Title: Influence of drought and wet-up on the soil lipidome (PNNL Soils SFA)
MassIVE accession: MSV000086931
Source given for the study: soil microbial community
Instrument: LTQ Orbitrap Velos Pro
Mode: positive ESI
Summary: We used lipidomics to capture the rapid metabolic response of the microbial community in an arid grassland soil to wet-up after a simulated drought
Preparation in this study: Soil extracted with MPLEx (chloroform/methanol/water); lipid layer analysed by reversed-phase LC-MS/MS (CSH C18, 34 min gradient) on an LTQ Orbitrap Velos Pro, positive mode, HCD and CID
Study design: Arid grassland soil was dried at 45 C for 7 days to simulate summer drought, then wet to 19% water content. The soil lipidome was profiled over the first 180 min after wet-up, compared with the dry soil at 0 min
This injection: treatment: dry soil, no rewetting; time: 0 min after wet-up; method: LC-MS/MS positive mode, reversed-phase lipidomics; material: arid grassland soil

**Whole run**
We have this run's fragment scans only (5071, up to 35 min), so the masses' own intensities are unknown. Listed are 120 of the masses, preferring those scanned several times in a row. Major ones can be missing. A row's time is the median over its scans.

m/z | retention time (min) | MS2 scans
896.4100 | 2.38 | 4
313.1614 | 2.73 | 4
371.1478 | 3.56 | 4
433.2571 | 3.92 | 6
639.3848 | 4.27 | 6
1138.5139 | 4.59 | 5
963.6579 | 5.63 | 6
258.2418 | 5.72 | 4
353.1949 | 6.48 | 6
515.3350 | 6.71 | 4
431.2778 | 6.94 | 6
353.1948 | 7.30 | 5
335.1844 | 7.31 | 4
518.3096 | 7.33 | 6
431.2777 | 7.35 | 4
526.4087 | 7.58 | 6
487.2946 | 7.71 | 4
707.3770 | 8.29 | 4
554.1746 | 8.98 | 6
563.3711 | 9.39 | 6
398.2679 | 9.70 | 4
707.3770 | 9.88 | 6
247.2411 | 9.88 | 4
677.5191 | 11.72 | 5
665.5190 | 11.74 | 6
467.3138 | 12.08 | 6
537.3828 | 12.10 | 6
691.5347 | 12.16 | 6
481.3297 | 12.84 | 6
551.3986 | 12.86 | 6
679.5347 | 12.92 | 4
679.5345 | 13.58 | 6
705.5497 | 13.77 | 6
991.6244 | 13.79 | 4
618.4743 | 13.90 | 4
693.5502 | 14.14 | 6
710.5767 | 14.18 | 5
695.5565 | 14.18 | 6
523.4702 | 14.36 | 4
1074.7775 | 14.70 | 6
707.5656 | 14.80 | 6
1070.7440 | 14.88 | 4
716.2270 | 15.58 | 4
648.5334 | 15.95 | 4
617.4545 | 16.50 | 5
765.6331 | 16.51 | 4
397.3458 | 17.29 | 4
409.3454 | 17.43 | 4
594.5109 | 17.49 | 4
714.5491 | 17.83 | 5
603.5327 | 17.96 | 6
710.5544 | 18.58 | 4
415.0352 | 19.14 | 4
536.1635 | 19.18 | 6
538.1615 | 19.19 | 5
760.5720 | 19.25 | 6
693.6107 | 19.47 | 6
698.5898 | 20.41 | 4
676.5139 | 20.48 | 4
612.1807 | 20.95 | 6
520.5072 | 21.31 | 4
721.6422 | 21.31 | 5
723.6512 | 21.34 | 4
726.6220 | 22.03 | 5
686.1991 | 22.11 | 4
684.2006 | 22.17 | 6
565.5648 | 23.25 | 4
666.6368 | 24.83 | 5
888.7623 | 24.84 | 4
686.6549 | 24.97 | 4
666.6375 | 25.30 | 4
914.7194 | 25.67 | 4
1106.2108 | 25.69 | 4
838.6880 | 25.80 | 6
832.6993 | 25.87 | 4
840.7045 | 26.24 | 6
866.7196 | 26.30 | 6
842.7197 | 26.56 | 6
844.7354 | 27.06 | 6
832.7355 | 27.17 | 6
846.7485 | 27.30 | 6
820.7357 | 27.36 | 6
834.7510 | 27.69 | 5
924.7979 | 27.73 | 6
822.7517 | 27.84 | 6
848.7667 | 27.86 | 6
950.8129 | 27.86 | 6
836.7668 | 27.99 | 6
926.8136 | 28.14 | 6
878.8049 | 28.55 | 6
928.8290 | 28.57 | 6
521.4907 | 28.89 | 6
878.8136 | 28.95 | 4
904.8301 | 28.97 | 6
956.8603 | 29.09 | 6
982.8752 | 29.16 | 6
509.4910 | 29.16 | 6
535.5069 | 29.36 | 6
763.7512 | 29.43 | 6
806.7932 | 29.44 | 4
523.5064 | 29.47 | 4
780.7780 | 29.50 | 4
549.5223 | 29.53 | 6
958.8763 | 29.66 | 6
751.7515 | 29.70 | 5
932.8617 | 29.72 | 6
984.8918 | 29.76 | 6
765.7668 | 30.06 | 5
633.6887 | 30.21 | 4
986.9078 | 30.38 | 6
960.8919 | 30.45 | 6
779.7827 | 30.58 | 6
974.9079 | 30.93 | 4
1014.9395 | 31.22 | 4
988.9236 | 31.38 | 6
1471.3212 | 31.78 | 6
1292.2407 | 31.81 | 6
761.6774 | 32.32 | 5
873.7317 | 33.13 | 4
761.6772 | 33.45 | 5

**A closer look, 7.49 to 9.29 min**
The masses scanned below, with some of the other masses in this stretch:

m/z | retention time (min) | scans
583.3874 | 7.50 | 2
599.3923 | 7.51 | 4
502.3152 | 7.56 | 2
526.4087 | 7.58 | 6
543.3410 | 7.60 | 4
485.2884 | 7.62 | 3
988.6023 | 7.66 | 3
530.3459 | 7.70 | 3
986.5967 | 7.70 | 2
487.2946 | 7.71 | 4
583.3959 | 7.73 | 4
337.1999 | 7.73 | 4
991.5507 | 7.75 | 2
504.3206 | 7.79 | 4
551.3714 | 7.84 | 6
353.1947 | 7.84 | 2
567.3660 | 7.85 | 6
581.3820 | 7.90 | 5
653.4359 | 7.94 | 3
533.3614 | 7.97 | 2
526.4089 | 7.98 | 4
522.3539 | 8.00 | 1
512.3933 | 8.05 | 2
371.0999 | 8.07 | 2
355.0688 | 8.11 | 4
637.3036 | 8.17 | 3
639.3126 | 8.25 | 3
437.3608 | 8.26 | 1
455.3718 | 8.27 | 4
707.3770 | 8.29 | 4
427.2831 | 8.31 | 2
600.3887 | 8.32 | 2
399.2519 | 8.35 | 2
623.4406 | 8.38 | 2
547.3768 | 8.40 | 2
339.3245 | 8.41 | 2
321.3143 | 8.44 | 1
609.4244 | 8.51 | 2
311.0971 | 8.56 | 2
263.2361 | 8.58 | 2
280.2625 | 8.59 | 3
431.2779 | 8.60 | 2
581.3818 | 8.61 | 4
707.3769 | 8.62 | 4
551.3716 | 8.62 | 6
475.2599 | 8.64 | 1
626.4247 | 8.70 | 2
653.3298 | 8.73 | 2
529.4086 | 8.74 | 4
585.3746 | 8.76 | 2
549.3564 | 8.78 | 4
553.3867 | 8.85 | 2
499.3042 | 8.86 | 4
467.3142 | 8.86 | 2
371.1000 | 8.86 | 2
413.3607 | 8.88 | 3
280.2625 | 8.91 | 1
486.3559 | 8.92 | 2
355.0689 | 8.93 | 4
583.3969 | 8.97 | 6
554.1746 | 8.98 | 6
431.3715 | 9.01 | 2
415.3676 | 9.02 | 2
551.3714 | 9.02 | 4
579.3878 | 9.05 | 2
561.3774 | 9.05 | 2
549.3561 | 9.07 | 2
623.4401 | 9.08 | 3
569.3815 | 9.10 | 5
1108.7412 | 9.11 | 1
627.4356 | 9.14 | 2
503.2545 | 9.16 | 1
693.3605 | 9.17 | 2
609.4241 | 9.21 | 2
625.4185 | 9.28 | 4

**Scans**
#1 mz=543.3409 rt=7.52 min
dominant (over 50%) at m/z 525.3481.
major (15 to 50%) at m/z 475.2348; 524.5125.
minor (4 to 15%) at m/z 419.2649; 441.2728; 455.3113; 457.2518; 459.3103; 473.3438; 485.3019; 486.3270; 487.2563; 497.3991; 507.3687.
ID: Tentative composition C31H47N2O6+. This scan alone may not settle the call. Much of the strong signal is not assigned to this ion.

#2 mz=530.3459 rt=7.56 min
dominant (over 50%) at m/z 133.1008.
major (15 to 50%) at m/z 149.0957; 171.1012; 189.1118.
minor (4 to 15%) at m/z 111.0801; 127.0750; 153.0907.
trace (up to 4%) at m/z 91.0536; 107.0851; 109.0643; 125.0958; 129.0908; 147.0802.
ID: C31H48NO6+; most likely C31H44O6 as [M+NH4]+. No structure assigned. Confidence 0.86.
Assigned peaks:
111.0801: C7H11O+
127.0750: C7H11O2+
133.1008: C10H13+
149.0957: C10H13O+
153.0907: C9H13O2+
171.1012: C9H15O3+
189.1118: C9H17O4+

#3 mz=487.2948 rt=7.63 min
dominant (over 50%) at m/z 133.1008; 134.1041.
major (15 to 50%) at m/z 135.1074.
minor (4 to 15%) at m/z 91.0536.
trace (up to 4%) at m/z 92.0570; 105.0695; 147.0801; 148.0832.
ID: Low-mass fragments fit 133.1008 C10H13+, 91.0536 C7H7+. Ranked ion formulas (unconfirmed): C31H39N2O3+, score 0.11.

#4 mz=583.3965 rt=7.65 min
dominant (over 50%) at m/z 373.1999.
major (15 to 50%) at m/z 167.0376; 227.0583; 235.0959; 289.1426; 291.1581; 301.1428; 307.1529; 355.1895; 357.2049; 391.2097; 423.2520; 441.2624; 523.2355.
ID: Ranked ion formulas (unconfirmed): C36H55O6+, score 0.50.

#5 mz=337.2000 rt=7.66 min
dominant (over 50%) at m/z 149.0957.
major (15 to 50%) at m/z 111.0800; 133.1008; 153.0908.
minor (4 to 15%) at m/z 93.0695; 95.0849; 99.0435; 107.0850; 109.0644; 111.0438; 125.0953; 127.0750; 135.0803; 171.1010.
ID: Tentative composition C19H29O5+. The call may need more than this one scan. Confidence 0.57.
Assigned peaks:
93.0695: C7H9+
95.0849: C7H11+
99.0435: C5H7O2+
107.0850: C8H11+
109.0644: C7H9O+
111.0438: C6H7O2+
111.0800: C7H11O+
125.0953: C8H13O+
127.0750: C7H11O2+
133.1008: C10H13+
135.0803: C9H11O+
149.0957: C10H13O+
153.0908: C9H13O2+
171.1010: C9H15O3+

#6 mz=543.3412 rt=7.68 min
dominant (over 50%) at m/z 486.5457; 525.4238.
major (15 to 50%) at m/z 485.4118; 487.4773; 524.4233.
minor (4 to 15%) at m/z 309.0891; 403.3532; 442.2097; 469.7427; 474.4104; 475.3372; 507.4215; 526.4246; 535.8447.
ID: Tentative composition C31H47N2O6+. This scan alone may not settle the call. Much of the strong signal is not assigned to this ion.

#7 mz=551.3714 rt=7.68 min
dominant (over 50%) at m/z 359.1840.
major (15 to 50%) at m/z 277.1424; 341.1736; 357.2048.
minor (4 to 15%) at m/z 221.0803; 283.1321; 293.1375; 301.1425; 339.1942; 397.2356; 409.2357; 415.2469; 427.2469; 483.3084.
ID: C35H51O5+; most likely C35H50O5 as [M+H]+. No structure assigned. Confidence 0.75. Likely class: Prenol lipids.
Assigned peaks:
221.0803: C12H13O4+
277.1424: C16H21O4+
283.1321: C18H19O3+
293.1375: C16H21O5+
301.1425: C18H21O4+
339.1942: C22H27O3+
341.1736: C21H25O4+
357.2048: C22H29O4+
359.1840: C21H27O5+
397.2356: C25H33O4+
409.2357: C26H33O4+
415.2469: C25H35O5+
427.2469: C26H35O5+
483.3084: C30H43O5+ (loss of C5H8)

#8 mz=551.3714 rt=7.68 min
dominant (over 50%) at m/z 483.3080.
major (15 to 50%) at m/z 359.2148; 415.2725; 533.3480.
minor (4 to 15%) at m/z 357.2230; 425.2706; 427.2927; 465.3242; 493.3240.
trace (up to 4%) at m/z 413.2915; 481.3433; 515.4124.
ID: Tentative composition C35H51O5+. This scan alone may not settle the call. Confidence 0.75.
Assigned peaks:
483.3080: C30H43O5+ (loss of C5H8)

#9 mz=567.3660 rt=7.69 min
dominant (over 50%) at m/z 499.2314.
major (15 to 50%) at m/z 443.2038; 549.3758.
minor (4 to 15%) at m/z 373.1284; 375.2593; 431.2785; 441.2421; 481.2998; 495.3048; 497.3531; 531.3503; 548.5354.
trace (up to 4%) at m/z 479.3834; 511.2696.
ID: Ion formula C35H51O6+; adduct and structure open. This scan alone may not settle the call. Much of the strong signal is not assigned to this ion.

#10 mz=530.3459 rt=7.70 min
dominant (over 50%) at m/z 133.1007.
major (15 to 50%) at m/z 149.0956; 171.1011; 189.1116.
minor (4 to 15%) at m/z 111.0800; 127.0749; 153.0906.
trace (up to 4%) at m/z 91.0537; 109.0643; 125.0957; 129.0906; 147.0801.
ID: C31H48NO6+; most likely C31H44O6 as [M+NH4]+. No structure assigned. Confidence 0.86.
Assigned peaks:
111.0800: C7H11O+
127.0749: C7H11O2+
133.1007: C10H13+
149.0956: C10H13O+
153.0906: C9H13O2+
171.1011: C9H15O3+
189.1116: C9H17O4+

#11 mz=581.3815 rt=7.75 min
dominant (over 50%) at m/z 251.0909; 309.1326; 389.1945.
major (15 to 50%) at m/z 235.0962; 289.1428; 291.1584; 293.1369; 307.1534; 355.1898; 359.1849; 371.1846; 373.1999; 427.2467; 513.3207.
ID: Tentative composition C36H53O6+. Confidence 0.58.
Assigned peaks:
235.0962: C13H15O4+
251.0909: C13H15O5+
289.1428: C17H21O4+
291.1584: C17H23O4+
293.1369: C16H21O5+
307.1534: C17H23O5+
309.1326: C16H21O6+
355.1898: C22H27O4+
359.1849: C21H27O5+
371.1846: C22H27O5+
373.1999: C22H29O5+
389.1945: C22H29O6+
427.2467: C26H35O5+
513.3207: C31H45O6+ (loss of C5H8)

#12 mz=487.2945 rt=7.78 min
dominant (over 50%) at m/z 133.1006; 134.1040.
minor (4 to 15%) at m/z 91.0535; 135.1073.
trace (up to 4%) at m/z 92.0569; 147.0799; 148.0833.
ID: Low-mass fragments fit 133.1006 C10H13+, 91.0535 C7H7+. Ranked ion formulas (unconfirmed): C31H39N2O3+, score 0.20.

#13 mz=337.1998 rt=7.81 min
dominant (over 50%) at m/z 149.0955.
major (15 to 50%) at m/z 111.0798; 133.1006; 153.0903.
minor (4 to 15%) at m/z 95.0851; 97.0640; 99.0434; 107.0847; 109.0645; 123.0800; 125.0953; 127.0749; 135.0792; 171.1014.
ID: Tentative composition C19H29O5+. The call may need more than this one scan. Confidence 0.62.
Assigned peaks:
95.0851: C7H11+
97.0640: C6H9O+
99.0434: C5H7O2+
107.0847: C8H11+
109.0645: C7H9O+
111.0798: C7H11O+
123.0800: C8H11O+
125.0953: C8H13O+
127.0749: C7H11O2+
133.1006: C10H13+
135.0792: C9H11O+
149.0955: C10H13O+
153.0903: C9H13O2+
171.1014: C9H15O3+

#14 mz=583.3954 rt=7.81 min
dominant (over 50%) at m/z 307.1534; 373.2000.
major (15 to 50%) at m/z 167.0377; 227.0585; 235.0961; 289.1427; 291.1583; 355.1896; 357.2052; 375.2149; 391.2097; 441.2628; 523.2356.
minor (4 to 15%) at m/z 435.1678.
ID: Unknown.

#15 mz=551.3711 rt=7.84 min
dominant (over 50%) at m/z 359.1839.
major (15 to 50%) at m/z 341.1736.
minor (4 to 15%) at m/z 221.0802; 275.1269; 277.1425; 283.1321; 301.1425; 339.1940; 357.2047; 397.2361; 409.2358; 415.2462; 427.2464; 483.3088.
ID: C35H51O5+; most likely C35H50O5 as [M+H]+. No structure assigned. Confidence 0.75. Likely class: Prenol lipids.
Assigned peaks:
221.0802: C12H13O4+
275.1269: C16H19O4+
277.1425: C16H21O4+
283.1321: C18H19O3+
301.1425: C18H21O4+
339.1940: C22H27O3+
341.1736: C21H25O4+
357.2047: C22H29O4+
359.1839: C21H27O5+
397.2361: C25H33O4+
409.2358: C26H33O4+
415.2462: C25H35O5+
427.2464: C26H35O5+
483.3088: C30H43O5+ (loss of C5H8)

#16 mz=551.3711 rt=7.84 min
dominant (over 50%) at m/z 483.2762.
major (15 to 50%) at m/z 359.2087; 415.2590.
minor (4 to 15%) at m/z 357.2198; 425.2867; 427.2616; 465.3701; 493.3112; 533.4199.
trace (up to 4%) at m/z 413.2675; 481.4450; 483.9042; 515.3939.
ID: Tentative composition C35H51O5+. This scan alone may not settle the call. Much of the strong signal is not assigned to this ion.

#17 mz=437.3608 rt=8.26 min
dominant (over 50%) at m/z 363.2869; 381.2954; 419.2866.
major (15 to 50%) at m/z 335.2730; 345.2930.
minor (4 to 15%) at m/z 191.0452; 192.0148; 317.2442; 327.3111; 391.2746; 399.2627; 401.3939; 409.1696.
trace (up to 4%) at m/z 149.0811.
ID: Tentative composition C27H49O4+. This ion alone may not settle the call. Much of the strong signal is not assigned to this ion.

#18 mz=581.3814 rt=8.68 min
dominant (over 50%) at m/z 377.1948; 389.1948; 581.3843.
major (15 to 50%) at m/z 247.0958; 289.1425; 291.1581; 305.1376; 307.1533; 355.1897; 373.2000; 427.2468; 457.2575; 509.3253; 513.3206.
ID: Tentative composition C36H53O6+. Confidence 0.88.
Assigned peaks:
247.0958: C14H15O4+
289.1425: C17H21O4+
291.1581: C17H23O4+
305.1376: C17H21O5+
307.1533: C17H23O5+
355.1897: C22H27O4+
373.2000: C22H29O5+
377.1948: C21H29O6+
389.1948: C22H29O6+
427.2468: C26H35O5+
457.2575: C27H37O6+
509.3253: C32H45O5+ (loss of C4H8O)
513.3206: C31H45O6+ (loss of C5H8)
581.3843: C36H53O6+ (precursor)

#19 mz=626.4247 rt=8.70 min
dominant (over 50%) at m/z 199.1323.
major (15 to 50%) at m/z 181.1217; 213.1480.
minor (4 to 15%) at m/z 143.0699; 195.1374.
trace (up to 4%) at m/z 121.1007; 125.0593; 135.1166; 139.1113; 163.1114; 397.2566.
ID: C34H60NO9+; most likely C34H56O9 as [M+NH4]+. No structure assigned. Confidence 0.97. Likely class: Macrolides and analogues.
Candidates for C34H56O9 [M+NH4]+, with the chance of each:
CCC1CC2CCC(O2)C(C)C(=O)OC(C(C)C)CC2CCC(O2)C(C)C(=O)OC(CC)CC2CCC(O2)C(C)C(=O)O1 (in silico): 0.07
CCC1CC2CCC(O2)C(CC)C(=O)OC(CC)CC2CCC(O2)C(C)C(=O)OC(CC)CC2CCC(O2)C(C)C(=O)O1 (in silico): 0.03
none of these: 0.90
Assigned peaks:
143.0699: C7H11O3+
181.1217: C11H17O2+
195.1374: C12H19O2+
199.1323: C11H19O3+
213.1480: C12H21O3+

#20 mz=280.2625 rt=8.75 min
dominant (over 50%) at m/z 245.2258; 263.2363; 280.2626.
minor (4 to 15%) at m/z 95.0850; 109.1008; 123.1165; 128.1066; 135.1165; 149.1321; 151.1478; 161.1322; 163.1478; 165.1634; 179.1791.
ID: Ion formula C18H34NO+; adduct and structure open. Confidence 1.00. Likely class: Fatty Acyls. May be an in-source fragment.
Assigned peaks:
95.0850: C7H11+
109.1008: C8H13+
123.1165: C9H15+
128.1066: C7H14NO+
135.1165: C10H15+
149.1321: C11H17+
151.1478: C11H19+
163.1478: C12H19+
165.1634: C12H21+
179.1791: C13H23+
245.2258: C18H29+ (loss of H2O + NH3)
263.2363: C18H31O+ (loss of NH3)
280.2626: C18H34NO+ (precursor)

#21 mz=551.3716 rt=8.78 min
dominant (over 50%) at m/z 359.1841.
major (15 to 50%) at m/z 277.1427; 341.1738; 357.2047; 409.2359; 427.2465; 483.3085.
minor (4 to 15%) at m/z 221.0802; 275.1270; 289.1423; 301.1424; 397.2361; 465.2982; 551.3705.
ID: Tentative composition C35H51O5+. Confidence 0.76.
Assigned peaks:
221.0802: C12H13O4+
275.1270: C16H19O4+
277.1427: C16H21O4+
289.1423: C17H21O4+
301.1424: C18H21O4+
341.1738: C21H25O4+
357.2047: C22H29O4+
359.1841: C21H27O5+
397.2361: C25H33O4+
409.2359: C26H33O4+
427.2465: C26H35O5+
465.2982: C30H41O4+ (loss of C5H10O)
483.3085: C30H43O5+ (loss of C5H8)
551.3705: C35H51O5+ (precursor)

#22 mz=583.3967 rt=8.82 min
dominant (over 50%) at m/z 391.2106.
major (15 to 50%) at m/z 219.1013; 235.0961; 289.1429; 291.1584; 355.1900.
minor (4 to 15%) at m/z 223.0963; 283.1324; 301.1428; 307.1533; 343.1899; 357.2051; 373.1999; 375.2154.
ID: C36H55O6+; most likely C36H54O6 as [M+H]+. No structure assigned. Confidence 0.91.
Assigned peaks:
219.1013: C13H15O3+
223.0963: C12H15O4+
235.0961: C13H15O4+
283.1324: C18H19O3+
289.1429: C17H21O4+
291.1584: C17H23O4+
301.1428: C18H21O4+
307.1533: C17H23O5+
343.1899: C21H27O4+
355.1900: C22H27O4+
357.2051: C22H29O4+
373.1999: C22H29O5+
375.2154: C22H31O5+
391.2106: C22H31O6+

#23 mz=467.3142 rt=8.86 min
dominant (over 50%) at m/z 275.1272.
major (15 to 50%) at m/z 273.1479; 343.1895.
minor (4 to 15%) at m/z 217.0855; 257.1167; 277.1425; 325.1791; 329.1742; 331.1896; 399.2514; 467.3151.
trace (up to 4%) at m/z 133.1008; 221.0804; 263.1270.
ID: C30H43O4+; most likely C30H42O4 as [M+H]+. No structure assigned. Confidence 0.77.
Candidates for C30H42O4 [M+H]+, with the chance of each:
CC(C)=CCC1CC2(CC=C(C)C)C(=O)C(C(=O)C(C)C)(C(=O)C3=C2OC(C)(C)C=C3)C1(C)C (in silico): 0.12
CC(C)=CCC1CC2(C)C(=O)C(C(=O)C(C)C)(C(=O)C3=C2OC(C)(C)C=C3)C1(C)CC=C(C)C: 0.04
none of these: 0.84
Assigned peaks:
217.0855: C13H13O3+
257.1167: C16H17O3+
273.1479: C17H21O3+
275.1272: C16H19O4+
277.1425: C16H21O4+
325.1791: C21H25O3+
329.1742: C20H25O4+
331.1896: C20H27O4+
343.1895: C21H27O4+
399.2514: C25H35O4+ (loss of C5H8)
467.3151: C30H43O4+ (precursor)

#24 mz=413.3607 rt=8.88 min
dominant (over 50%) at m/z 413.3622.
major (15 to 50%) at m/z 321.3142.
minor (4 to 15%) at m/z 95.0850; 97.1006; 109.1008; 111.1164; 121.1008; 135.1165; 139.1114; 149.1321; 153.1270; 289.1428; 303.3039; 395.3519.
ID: Lipid MG 22:1 (C25H48O4, [M+H]+); chains and positions are not fixed. Confidence 0.92.
Assigned peaks:
95.0850: C7H11+
97.1006: C7H13+
109.1008: C8H13+
111.1164: C8H15+
121.1008: C9H13+
135.1165: C10H15+
139.1114: C9H15O+
149.1321: C11H17+
153.1270: C10H17O+
303.3039: C22H39+
321.3142: C22H41O+ (loss of C3H8O3)
395.3519: C25H47O3+ (loss of H2O)
413.3622: C25H49O4+ (precursor)

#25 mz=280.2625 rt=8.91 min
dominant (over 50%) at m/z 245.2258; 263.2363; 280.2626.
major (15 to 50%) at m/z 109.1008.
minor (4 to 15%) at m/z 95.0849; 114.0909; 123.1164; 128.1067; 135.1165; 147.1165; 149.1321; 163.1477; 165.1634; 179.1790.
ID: Ion formula C18H34NO+; adduct and structure open. Confidence 1.00. Likely class: Fatty Acyls.
Assigned peaks:
95.0849: C7H11+
109.1008: C8H13+
114.0909: C6H12NO+
123.1164: C9H15+
128.1067: C7H14NO+
135.1165: C10H15+
147.1165: C11H15+
149.1321: C11H17+
163.1477: C12H19+
165.1634: C12H21+
179.1790: C13H23+
245.2258: C18H29+ (loss of H2O + NH3)
263.2363: C18H31O+ (loss of NH3)
280.2626: C18H34NO+ (precursor)

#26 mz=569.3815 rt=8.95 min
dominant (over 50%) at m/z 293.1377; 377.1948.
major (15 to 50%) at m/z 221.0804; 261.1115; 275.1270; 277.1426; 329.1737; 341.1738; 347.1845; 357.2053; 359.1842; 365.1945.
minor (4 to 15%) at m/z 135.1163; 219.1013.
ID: C35H53O6+; most likely C35H52O6 as [M+H]+. No structure assigned. Confidence 0.94.
Assigned peaks:
135.1163: C10H15+
219.1013: C13H15O3+
221.0804: C12H13O4+
261.1115: C15H17O4+
275.1270: C16H19O4+
277.1426: C16H21O4+
293.1377: C16H21O5+
329.1737: C20H25O4+
341.1738: C21H25O4+
347.1845: C20H27O5+
357.2053: C22H29O4+
359.1842: C21H27O5+
365.1945: C20H29O6+
377.1948: C21H29O6+

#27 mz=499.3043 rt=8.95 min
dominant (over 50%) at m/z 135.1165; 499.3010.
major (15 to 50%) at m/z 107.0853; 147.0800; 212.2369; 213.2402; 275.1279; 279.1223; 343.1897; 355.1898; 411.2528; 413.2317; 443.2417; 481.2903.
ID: Ion formula C30H43O6+; adduct and structure open. Confidence 0.98.
Assigned peaks:
107.0853: C8H11+
135.1165: C10H15+
147.0800: C10H11O+
275.1279: C16H19O4+
279.1223: C15H19O5+
343.1897: C21H27O4+
355.1898: C22H27O4+
411.2528: C26H35O4+ (loss of C4H8O2)
413.2317: C25H33O5+ (loss of C5H10O)
443.2417: C26H35O6+ (loss of C4H8)
499.3010: C30H43O6+ (precursor)

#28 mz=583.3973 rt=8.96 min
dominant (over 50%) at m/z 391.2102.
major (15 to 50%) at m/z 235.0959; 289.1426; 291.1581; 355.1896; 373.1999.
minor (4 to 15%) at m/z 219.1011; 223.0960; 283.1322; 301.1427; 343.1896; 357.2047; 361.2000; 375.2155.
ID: C36H55O6+; most likely C36H54O6 as [M+H]+. No structure assigned. Confidence 0.91.
Assigned peaks:
219.1011: C13H15O3+
223.0960: C12H15O4+
235.0959: C13H15O4+
283.1322: C18H19O3+
289.1426: C17H21O4+
291.1581: C17H23O4+
301.1427: C18H21O4+
343.1896: C21H27O4+
355.1896: C22H27O4+
357.2047: C22H29O4+
361.2000: C21H29O5+
373.1999: C22H29O5+
375.2155: C22H31O5+
391.2102: C22H31O6+

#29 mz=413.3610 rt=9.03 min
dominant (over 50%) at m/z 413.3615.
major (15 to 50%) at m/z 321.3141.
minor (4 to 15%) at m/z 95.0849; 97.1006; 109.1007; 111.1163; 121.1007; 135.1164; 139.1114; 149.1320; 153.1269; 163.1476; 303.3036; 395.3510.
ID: Lipid MG 22:1 (C25H48O4, [M+H]+); chains and positions are not fixed. Confidence 0.92.
Assigned peaks:
95.0849: C7H11+
97.1006: C7H13+
109.1007: C8H13+
111.1163: C8H15+
121.1007: C9H13+
135.1164: C10H15+
139.1114: C9H15O+
149.1320: C11H17+
153.1269: C10H17O+
163.1476: C12H19+
303.3036: C22H39+
321.3141: C22H41O+ (loss of C3H8O3)
395.3510: C25H47O3+ (loss of H2O)
413.3615: C25H49O4+ (precursor)

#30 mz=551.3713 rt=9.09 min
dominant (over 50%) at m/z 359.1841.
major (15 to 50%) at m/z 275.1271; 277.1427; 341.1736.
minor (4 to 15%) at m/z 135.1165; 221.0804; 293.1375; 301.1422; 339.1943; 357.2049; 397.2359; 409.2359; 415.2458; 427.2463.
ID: Tentative composition C35H51O5+. Confidence 0.76.
Assigned peaks:
135.1165: C10H15+
221.0804: C12H13O4+
275.1271: C16H19O4+
277.1427: C16H21O4+
293.1375: C16H21O5+
301.1422: C18H21O4+
339.1943: C22H27O3+
341.1736: C21H25O4+
357.2049: C22H29O4+
359.1841: C21H27O5+
397.2359: C25H33O4+
409.2359: C26H33O4+
415.2458: C25H35O5+
427.2463: C26H35O5+

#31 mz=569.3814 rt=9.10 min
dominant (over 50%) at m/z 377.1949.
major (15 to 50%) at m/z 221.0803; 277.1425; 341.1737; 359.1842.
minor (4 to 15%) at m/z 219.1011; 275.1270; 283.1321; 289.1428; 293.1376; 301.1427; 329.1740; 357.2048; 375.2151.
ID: C35H53O6+; most likely C35H52O6 as [M+H]+. No structure assigned. Confidence 0.97.
Assigned peaks:
219.1011: C13H15O3+
221.0803: C12H13O4+
275.1270: C16H19O4+
277.1425: C16H21O4+
283.1321: C18H19O3+
289.1428: C17H21O4+
293.1376: C16H21O5+
301.1427: C18H21O4+
329.1740: C20H25O4+
341.1737: C21H25O4+
357.2048: C22H29O4+
359.1842: C21H27O5+
375.2151: C22H31O5+
377.1949: C21H29O6+

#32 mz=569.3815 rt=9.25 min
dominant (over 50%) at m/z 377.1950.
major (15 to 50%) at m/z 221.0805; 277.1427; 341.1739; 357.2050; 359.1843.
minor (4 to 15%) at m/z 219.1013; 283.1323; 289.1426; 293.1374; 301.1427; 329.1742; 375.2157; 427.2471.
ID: C35H53O6+; most likely C35H52O6 as [M+H]+. No structure assigned. Confidence 0.97.
Assigned peaks:
219.1013: C13H15O3+
221.0805: C12H13O4+
277.1427: C16H21O4+
283.1323: C18H19O3+
289.1426: C17H21O4+
293.1374: C16H21O5+
301.1427: C18H21O4+
329.1742: C20H25O4+
341.1739: C21H25O4+
357.2050: C22H29O4+
359.1843: C21H27O5+
375.2157: C22H31O5+
377.1950: C21H29O6+
427.2471: C26H35O5+

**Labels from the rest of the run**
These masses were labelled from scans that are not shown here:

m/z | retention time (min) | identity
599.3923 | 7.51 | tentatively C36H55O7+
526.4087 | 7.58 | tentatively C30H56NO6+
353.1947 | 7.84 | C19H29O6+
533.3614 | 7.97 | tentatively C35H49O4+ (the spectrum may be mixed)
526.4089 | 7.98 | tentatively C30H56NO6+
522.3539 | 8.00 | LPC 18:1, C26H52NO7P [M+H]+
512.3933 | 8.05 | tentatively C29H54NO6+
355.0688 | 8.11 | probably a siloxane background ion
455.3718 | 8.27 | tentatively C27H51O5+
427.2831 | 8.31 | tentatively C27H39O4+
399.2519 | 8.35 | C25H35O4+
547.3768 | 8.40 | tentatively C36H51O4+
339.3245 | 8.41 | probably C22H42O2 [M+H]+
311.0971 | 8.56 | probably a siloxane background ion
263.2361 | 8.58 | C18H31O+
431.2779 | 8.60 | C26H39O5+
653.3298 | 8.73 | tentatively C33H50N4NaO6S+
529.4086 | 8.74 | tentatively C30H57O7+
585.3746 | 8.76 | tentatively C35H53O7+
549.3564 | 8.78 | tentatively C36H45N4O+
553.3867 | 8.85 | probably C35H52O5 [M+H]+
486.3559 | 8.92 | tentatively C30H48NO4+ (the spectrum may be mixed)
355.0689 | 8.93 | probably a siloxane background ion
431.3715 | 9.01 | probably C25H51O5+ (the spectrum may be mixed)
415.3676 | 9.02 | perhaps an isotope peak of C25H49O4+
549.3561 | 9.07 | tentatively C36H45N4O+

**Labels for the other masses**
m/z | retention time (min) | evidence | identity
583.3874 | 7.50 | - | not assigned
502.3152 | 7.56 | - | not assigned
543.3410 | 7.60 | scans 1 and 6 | tentatively C31H47N2O6+ (the spectrum may be mixed)
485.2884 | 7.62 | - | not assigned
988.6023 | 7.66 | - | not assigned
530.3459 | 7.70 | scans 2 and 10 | probably C31H44O6 [M+NH4]+
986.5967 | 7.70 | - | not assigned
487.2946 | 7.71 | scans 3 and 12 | not assigned
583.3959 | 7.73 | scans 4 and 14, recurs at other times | not assigned (perhaps background, or a peak's tail)
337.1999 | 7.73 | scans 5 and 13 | tentatively C19H29O5+
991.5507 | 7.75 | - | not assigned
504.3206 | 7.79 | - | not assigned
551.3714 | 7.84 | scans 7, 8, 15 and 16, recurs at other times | probably C35H50O5 [M+H]+ (perhaps background, or a peak's tail)
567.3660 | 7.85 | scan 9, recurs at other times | probably C35H51O6+ (the spectrum may be mixed) (perhaps background, or a peak's tail)
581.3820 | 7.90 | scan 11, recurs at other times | tentatively C36H53O6+ (perhaps background, or a peak's tail)
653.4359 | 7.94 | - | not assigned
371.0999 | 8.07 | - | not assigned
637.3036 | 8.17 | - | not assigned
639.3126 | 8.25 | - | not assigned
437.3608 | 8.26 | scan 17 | tentatively C27H49O4+ (the spectrum may be mixed)
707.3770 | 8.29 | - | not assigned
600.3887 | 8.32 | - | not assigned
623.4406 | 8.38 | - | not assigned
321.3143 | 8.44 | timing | probably [M+H-H2O]+ of the molecule that gives 339.3245 (C22H42O2)
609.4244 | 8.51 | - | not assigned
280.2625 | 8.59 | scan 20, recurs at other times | C18H34NO+ (perhaps background, or a peak's tail)
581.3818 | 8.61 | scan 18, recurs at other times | tentatively C36H53O6+ (perhaps background, or a peak's tail)
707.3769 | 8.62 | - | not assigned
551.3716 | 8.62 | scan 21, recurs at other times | tentatively C35H51O5+ (perhaps background, or a peak's tail)
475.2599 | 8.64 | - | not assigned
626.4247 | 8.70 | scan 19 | probably C34H56O9 [M+NH4]+
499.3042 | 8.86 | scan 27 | C30H43O6+
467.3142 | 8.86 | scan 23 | probably C30H42O4 [M+H]+
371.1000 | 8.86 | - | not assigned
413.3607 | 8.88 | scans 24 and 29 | MG 22:1, C25H48O4 [M+H]+
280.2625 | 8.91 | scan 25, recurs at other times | C18H34NO+ (perhaps background, or a peak's tail)
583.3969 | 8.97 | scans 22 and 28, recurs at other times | probably C36H54O6 [M+H]+ (perhaps background, or a peak's tail)
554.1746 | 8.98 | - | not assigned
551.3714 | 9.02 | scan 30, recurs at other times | tentatively C35H51O5+ (perhaps background, or a peak's tail)
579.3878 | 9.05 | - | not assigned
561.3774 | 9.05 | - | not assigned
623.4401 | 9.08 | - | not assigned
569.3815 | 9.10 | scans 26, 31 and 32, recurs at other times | probably C35H52O6 [M+H]+ (perhaps background, or a peak's tail)
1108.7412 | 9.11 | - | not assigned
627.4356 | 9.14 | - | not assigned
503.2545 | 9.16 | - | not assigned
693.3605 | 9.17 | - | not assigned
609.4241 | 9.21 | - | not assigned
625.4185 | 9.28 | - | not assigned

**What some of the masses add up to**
- At 8.41 min, 2 masses probably come from one molecule, C22H42O2: 339.3245 [M+H]+ and 321.3143 [M+H-H2O]+.